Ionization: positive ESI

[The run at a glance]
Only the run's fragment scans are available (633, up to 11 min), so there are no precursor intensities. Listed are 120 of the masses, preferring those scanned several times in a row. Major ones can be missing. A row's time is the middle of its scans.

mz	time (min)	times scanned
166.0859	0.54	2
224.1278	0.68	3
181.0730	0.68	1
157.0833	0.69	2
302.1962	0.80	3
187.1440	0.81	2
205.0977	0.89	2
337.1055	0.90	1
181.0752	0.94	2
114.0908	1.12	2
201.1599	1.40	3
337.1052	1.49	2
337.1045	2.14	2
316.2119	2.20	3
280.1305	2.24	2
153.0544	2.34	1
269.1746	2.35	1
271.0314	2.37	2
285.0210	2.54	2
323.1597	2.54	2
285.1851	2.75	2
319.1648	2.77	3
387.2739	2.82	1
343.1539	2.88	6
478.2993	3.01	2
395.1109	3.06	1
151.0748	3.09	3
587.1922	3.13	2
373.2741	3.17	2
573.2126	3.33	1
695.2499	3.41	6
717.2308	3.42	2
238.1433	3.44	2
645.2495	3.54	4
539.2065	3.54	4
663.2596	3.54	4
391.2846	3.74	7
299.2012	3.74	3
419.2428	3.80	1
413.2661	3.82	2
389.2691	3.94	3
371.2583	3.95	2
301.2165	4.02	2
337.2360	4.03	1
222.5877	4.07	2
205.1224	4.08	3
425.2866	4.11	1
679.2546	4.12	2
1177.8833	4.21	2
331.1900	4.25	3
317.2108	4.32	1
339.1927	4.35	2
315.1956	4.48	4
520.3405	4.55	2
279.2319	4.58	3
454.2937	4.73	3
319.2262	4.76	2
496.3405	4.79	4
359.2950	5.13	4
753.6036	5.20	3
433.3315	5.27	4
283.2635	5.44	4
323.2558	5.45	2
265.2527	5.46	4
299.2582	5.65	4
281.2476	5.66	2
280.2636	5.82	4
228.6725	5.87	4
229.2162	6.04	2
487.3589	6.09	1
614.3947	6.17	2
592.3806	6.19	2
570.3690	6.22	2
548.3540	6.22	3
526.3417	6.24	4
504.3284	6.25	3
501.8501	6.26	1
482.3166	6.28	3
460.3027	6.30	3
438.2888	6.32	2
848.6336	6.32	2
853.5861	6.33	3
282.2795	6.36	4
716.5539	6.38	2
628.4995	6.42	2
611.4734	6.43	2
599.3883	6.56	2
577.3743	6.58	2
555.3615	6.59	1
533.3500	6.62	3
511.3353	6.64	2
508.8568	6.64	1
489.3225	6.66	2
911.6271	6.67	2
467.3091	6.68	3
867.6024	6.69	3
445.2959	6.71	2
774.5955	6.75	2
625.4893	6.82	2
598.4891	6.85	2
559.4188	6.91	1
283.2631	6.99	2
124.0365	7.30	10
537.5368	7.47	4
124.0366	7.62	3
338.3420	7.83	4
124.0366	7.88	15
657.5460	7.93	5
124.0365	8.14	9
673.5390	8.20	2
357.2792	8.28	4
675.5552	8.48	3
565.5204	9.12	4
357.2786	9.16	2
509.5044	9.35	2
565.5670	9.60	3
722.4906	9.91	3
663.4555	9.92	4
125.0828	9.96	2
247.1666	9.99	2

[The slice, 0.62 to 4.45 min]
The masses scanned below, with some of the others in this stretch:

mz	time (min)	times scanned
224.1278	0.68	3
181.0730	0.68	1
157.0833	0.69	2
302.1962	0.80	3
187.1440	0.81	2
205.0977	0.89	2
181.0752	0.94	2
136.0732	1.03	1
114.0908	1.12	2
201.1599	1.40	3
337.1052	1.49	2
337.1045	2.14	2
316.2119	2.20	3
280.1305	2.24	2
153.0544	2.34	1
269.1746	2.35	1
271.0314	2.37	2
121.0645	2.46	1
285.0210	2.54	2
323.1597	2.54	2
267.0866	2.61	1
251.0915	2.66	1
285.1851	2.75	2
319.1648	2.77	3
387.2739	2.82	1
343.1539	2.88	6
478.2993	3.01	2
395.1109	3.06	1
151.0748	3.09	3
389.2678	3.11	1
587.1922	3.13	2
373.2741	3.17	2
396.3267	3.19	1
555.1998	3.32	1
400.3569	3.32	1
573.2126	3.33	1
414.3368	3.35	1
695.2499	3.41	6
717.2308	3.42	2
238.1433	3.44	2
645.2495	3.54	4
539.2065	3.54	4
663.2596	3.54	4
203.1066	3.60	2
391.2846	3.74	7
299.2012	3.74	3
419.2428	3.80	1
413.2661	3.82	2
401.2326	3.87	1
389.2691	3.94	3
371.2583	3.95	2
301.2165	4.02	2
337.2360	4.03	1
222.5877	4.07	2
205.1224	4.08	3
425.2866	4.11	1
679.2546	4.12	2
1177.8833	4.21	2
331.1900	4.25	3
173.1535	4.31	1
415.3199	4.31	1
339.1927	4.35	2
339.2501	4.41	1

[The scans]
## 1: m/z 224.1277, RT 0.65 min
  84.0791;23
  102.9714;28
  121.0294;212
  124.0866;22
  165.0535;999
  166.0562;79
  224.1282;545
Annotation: Ion formula probably C12H18NO3+. The call may need more than this one scan. Confidence 0.51.
Fragment ions:
  165.0535 C9H9O3+ (loss of C3H9N)
  224.1282 precursor

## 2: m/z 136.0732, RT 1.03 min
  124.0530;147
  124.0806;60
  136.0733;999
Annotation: Ion formula probably C6H11NNaO+. Another ion of the same compound would help confirm this.

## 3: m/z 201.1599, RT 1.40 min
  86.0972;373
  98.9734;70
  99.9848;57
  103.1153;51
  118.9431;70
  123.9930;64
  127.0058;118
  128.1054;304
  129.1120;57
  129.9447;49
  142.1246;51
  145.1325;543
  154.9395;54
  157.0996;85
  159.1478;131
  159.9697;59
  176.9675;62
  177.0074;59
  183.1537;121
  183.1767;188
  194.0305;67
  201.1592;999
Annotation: Ion C10H21N2O2+, likely [M+H]+ of C10H20N2O2; structure open.

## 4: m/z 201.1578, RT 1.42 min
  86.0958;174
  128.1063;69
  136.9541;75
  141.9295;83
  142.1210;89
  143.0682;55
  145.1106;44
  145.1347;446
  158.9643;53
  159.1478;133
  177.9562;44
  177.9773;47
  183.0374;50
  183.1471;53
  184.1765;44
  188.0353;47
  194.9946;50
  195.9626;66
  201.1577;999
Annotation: Mass differences fit H2O to 183.1471, C2H2O to 159.1478. Fragments with one fitting formula: 86.0958 C5H12N+. Commonly read as 86.0958 (leucine or isoleucine immonium), though other structures fit.

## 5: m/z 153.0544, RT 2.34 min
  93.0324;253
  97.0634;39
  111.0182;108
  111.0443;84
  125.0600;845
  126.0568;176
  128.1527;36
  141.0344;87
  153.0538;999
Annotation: Ion C8H9O3+, likely [M+H]+ of C8H8O3; structure open. Confidence 0.79.
Fragment ions:
  93.0324 C6H5O+ (loss of C2H4O2)
  111.0443 C6H7O2+ (loss of C2H2O)
  125.0600 C7H9O2+ (loss of CO)
  153.0538 precursor

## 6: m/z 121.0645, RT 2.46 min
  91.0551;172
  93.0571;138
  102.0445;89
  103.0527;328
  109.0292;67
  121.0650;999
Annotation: Ion formula C8H9O+; adduct and structure open. A better scan would help confirm this.

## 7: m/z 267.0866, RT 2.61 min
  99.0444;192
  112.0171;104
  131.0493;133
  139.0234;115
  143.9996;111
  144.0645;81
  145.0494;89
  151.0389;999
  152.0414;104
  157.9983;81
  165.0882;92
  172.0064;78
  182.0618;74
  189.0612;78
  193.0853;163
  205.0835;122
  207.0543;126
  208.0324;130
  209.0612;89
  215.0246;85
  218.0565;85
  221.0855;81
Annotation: Ion formula probably C13H15O6+. Confidence 0.88.
Fragment ions:
  99.0444 C5H7O2+ (loss of C8H8O4)
  131.0493 C9H7O+ (loss of C4H8O5)
  139.0234 C3H7O6+ (loss of C10H8)
  145.0494 C6H9O4+ (loss of C7H6O2)
  151.0389 C8H7O3+ (loss of C5H8O3)
  193.0853 C11H13O3+ (loss of C2H2O3)

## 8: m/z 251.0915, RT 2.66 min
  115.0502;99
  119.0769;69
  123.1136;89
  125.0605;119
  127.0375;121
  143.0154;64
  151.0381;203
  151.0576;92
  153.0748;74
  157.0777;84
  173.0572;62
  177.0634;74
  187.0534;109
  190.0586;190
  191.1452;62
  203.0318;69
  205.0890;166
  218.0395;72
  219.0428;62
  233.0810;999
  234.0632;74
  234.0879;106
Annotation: Ion C13H15O5+, likely [M+H]+ of C13H14O5; structure open. Confidence 0.85.
Candidates for C13H14O5 [M+H]+, with the chance of each:
  Citrinin, CC1=C2C(=COC(C)C2C)C(=O)C(C(=O)O)=C1O, p=0.10
  3-(4-acetyl-3,5-dimethoxyphenyl)prop-2-enoic acid, COc1cc(C=CC(=O)O)cc(OC)c1C(C)=O, p=0.06
  not listed, p=0.84
Fragment ions:
  125.0605 C7H9O2+ (loss of C6H6O3)
  127.0375 C6H7O3+ (loss of C7H8O2)
  151.0381 C8H7O3+ (loss of C5H8O2)
  233.0810 C13H13O4+ (loss of H2O)
  234.0879 C13H14O4+•

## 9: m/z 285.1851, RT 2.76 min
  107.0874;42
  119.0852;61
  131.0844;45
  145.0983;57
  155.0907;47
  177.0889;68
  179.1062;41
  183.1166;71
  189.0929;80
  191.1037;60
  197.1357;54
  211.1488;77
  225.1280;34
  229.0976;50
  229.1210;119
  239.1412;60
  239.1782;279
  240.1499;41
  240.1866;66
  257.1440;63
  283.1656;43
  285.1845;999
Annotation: Ion C19H25O2+, likely [M+H]+ of C19H24O2; structure open. Confidence 0.80.
Candidates for C19H24O2 [M+H]+, with the chance of each:
  3-(3,4-dimethylphenyl)adamantane-1-carboxylic acid, Cc1ccc(C23CC4CC(CC(C(=O)O)(C4)C2)C3)cc1C, p=0.39
  not listed, p=0.61
Fragment ions:
  119.0852 C9H11+ (loss of C10H14O2)
  131.0844 C10H11+ (loss of C9H14O2)
  179.1062 C11H15O2+ (loss of C8H10)
  183.1166 C14H15+ (loss of C5H10O2)
  211.1488 C16H19+ (loss of C3H6O2)
  225.1280 C16H17O+ (loss of C3H8O)
  229.1210 C15H17O2+ (loss of C4H8)
  239.1412 C17H19O+ (loss of C2H6O)
  239.1782 C18H23+ (loss of CH2O2)
  240.1499 C17H20O+•
  240.1866 C18H24+•
  285.1845 precursor

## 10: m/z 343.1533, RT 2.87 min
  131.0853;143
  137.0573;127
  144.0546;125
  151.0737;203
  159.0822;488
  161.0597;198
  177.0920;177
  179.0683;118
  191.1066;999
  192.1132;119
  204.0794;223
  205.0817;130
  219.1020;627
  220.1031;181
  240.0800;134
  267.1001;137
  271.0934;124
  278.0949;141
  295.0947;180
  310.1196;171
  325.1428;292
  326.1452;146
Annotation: Ion formula C20H23O5+; adduct and structure open. Confidence 1.00.
Candidates, with the chance of each:
  2,5-bis(4-hydroxy-3-methoxyphenyl)-3,4-dimethyloxolan-3-ol, COc1cc(C2OC(c3ccc(O)c(OC)c3)C(C)(O)C2C)ccc1O as [M+H-H2O]+, p=0.21
  C=C1C(c2ccc(O)c(OC)c2)OC(c2ccc(O)c(OC)c2)C1C as [M+H]+, p=0.08
  not listed, p=0.71
Fragment ions:
  131.0853 C10H11+
  161.0597 C10H9O2+ (loss of C10H14O3)
  191.1066 C12H15O2+ (loss of C8H8O3)
  192.1132 C12H16O2+•
  219.1020 C13H15O3+ (loss of C7H8O2)
  267.1001 C17H15O3+ (loss of C3H8O2)
  278.0949 C18H14O3+•
  295.0947 C18H15O4+
  310.1196 C19H18O4+•
  325.1428 C20H21O4+ (loss of H2O)

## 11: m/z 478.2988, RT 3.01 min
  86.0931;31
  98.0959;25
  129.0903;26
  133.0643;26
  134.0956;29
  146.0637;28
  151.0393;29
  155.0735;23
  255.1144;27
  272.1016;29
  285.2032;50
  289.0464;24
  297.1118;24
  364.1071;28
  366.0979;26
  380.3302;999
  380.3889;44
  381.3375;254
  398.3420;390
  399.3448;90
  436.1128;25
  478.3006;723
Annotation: Ion formula probably C27H44NO4S+. Confidence 0.63. Likely class: Steroids and steroid derivatives.
Fragment ions:
  380.3302 C27H42N+ (loss of H2O4S)
  381.3375 C27H43N+•
  398.3420 C27H44NO+ (loss of SO3)
  478.3006 precursor

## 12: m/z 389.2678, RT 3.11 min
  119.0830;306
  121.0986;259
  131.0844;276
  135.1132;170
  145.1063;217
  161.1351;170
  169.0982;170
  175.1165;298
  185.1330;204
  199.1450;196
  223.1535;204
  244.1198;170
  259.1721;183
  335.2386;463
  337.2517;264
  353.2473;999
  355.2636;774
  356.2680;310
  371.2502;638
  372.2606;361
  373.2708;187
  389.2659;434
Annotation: [M+H]+ of C24H36O4; a weak lead is 3,6-Diketocholanic acid, CC(CCC(=O)O)C1CCC2C3CC(=O)C4CC(=O)CCC4(C)C3CCC12C or something close to it.

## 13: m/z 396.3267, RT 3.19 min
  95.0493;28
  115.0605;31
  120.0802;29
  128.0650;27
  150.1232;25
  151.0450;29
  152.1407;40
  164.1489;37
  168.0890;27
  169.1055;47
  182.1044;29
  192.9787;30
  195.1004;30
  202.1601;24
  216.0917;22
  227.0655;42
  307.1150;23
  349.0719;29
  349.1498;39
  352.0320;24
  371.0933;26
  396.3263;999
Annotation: Fragments with one fitting formula: 120.0802 C8H10N+, 95.0493 C6H7O+. Commonly read as 120.0802 (phenylalanine immonium), though other structures fit.

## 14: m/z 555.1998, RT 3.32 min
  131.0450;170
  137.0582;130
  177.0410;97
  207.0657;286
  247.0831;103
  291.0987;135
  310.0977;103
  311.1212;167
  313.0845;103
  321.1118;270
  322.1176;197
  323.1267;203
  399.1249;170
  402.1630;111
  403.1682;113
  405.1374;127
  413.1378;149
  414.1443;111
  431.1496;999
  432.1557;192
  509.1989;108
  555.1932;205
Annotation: Formula candidates: C28H31N2O10+, score 0.09.

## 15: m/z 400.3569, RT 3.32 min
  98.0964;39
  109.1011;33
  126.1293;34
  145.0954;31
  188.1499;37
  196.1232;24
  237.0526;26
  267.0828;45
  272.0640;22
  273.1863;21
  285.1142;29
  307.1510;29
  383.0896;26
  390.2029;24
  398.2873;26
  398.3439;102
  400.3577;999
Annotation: Ion formula probably C27H46NO+.

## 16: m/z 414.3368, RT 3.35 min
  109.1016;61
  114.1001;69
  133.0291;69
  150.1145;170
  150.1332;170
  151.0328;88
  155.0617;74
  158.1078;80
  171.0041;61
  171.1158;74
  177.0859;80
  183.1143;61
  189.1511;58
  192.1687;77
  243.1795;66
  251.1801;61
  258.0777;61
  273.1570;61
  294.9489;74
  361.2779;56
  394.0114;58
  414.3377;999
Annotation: Fragments with one fitting formula: 171.1158 C13H15+, 109.1016 C8H13+.

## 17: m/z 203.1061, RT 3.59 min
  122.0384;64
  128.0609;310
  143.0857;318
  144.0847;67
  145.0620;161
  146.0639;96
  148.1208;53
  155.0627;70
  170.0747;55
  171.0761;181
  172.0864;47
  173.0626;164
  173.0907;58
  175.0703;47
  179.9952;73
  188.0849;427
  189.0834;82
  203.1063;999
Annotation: Ion formula C13H15O2+; adduct and structure open. A better scan would help confirm this.

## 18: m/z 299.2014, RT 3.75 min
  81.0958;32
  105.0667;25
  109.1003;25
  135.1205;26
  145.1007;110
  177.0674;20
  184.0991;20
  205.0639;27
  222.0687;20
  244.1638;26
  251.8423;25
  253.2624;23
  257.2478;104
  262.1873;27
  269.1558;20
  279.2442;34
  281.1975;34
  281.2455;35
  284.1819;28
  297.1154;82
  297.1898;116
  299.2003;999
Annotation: Ion formula probably C20H27O2+. A better scan would help confirm this.

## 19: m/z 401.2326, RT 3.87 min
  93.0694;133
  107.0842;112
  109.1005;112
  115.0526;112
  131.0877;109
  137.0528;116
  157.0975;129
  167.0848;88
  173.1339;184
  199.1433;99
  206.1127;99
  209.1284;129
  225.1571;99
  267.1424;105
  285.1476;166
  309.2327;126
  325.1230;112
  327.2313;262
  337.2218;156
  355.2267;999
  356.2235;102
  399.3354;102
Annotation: Ion C24H33O5+, likely [M+H]+ of C24H32O5; structure open. Confidence 0.78.
Candidates for C24H32O5 [M+H]+, with the chance of each:
  CC(C)C1=CC23CCC4C(C)(C(=O)O)CCCC4(C)C2CC1C1C(=O)OC(=O)C13, p=0.35
  CC(C)C1CC23CCC4C(C)(C(=O)O)CCCC4(C)C2=CC1C1C(=O)OC(=O)C13, p=0.06
  not listed, p=0.59
Fragment ions:
  93.0694 C7H9+
  107.0842 C8H11+
  109.1005 C8H13+
  167.0848 C13H11+
  285.1476 C18H21O3+ (loss of C6H12O2)
  327.2313 C22H31O2+ (loss of C2H2O3)
  355.2267 C23H31O3+ (loss of CH2O2)

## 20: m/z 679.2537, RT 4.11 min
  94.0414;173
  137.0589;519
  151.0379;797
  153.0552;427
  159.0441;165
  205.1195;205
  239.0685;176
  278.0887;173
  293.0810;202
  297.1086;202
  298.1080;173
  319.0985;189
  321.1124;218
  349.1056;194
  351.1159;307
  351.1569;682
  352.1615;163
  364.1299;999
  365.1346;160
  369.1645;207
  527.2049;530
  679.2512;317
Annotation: Ion formula probably C40H39O10+. Confidence 0.53.
Fragment ions:
  94.0414 C6H6O+•
  137.0589 C8H9O2+
  151.0379 C8H7O3+
  153.0552 C8H9O3+
  159.0441 C10H7O2+
  239.0685 C15H11O3+
  293.0810 C18H13O4+
  321.1124 C20H17O4+
  349.1056 C21H17O5+
  351.1159 C28H15+
  351.1569 C22H23O4+
  364.1299 C22H20O5+•
  369.1645 C29H21+
  527.2049 C32H31O7+ (loss of C8H8O3)
  679.2512 precursor

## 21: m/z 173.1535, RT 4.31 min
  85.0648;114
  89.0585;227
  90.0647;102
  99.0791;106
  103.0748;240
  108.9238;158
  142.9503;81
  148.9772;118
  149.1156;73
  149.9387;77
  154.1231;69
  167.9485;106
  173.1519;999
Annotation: Ion C10H21O2+, likely [M+H]+ of C10H20O2; structure open.

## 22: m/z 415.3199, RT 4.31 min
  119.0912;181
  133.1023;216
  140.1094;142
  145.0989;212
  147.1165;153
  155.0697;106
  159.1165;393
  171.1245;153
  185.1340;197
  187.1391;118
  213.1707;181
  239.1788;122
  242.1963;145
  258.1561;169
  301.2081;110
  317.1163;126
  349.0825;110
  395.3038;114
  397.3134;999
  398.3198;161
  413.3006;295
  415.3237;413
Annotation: Ion formula probably C27H43O3+.

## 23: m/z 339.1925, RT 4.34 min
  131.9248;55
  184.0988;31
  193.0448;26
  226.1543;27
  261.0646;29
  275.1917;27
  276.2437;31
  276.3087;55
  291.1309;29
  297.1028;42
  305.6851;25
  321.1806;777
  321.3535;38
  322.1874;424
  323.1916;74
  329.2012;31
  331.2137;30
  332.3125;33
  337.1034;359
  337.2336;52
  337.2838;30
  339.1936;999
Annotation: Ion formula probably C20H28NaO3+. Confidence 0.66.
Candidates for C20H28O3 [M+Na]+, with the chance of each:
  CC(C)(O)c1ccc2c(c1)CCC1C(C)(C(=O)O)CCCC21C, p=0.25
  CC(C)c1ccc2c(c1)C(O)CC1C(C)(C(=O)O)CCCC21C, p=0.06
  not listed, p=0.69
Fragment ions:
  321.1806 C20H26NaO2+ (loss of H2O)
  322.1874 C20H27NaO2+•
  339.1936 precursor

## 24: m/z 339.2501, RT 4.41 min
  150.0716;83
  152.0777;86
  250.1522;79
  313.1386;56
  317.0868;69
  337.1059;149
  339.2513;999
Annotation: Ion formula probably C18H36NaO4+. Another ion of the same compound would help confirm this.

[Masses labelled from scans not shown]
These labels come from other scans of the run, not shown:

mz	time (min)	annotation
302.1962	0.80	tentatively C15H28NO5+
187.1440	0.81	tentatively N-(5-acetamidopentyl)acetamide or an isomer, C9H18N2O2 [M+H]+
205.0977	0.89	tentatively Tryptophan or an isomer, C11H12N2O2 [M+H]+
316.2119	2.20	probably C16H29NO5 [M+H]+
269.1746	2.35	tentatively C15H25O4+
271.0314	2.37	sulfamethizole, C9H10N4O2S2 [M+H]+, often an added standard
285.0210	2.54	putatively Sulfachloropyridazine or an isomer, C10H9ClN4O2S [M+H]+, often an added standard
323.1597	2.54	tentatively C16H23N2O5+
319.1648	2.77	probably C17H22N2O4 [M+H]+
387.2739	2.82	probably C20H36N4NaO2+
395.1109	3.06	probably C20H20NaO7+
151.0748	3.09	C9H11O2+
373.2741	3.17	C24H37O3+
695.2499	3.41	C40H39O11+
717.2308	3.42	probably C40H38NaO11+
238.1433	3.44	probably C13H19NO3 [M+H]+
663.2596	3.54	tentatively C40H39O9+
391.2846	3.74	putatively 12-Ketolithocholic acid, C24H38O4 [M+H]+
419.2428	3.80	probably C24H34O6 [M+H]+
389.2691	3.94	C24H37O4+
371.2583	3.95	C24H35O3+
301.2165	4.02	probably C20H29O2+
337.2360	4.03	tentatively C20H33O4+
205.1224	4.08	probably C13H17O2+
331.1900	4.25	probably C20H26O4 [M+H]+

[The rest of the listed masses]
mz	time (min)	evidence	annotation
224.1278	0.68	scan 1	tentatively C12H18NO3+
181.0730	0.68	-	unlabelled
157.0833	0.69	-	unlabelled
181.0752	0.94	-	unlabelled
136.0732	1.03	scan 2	tentatively C6H11NNaO+
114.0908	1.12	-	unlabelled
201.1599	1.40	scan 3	probably C10H20N2O2 [M+H]+
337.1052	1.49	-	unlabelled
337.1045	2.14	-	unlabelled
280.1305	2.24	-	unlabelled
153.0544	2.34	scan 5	probably C8H8O3 [M+H]+
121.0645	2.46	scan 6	probably C8H9O+
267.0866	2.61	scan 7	tentatively C13H15O6+
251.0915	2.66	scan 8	probably C13H14O5 [M+H]+
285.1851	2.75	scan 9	probably C19H24O2 [M+H]+
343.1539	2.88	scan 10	C20H23O5+
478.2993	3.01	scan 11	tentatively C27H44NO4S+
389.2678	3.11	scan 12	tentatively 3,6-Diketocholanic acid or an isomer, C24H36O4 [M+H]+
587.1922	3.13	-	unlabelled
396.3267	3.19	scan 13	unlabelled
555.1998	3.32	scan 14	unlabelled
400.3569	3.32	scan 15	tentatively C27H46NO+
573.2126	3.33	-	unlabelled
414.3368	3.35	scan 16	unlabelled
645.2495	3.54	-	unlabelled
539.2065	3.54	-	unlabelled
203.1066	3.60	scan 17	probably C13H15O2+
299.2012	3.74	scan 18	tentatively C20H27O2+
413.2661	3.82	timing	probably [M+Na]+ of the molecule that gives 391.2846 (putatively 12-Ketolithocholic acid)
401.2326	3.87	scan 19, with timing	probably [M+H-H2O]+ of the molecule that gives 419.2428 (C24H34O6)
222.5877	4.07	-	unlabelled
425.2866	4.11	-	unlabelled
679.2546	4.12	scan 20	tentatively C40H39O10+
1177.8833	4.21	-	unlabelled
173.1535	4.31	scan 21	probably C10H20O2 [M+H]+
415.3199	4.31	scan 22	tentatively C27H43O3+
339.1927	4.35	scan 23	tentatively C20H28NaO3+
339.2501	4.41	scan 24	tentatively C18H36NaO4+

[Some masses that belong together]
- At 3.74 min, 2 masses probably come from one molecule, putatively 12-Ketolithocholic acid (C24H38O4): 391.2846 [M+H]+ and 413.2661 [M+Na]+.
- At 3.80 min, 2 masses probably come from one molecule, C24H34O6: 419.2428 [M+H]+ and 401.2326 [M+H-H2O]+.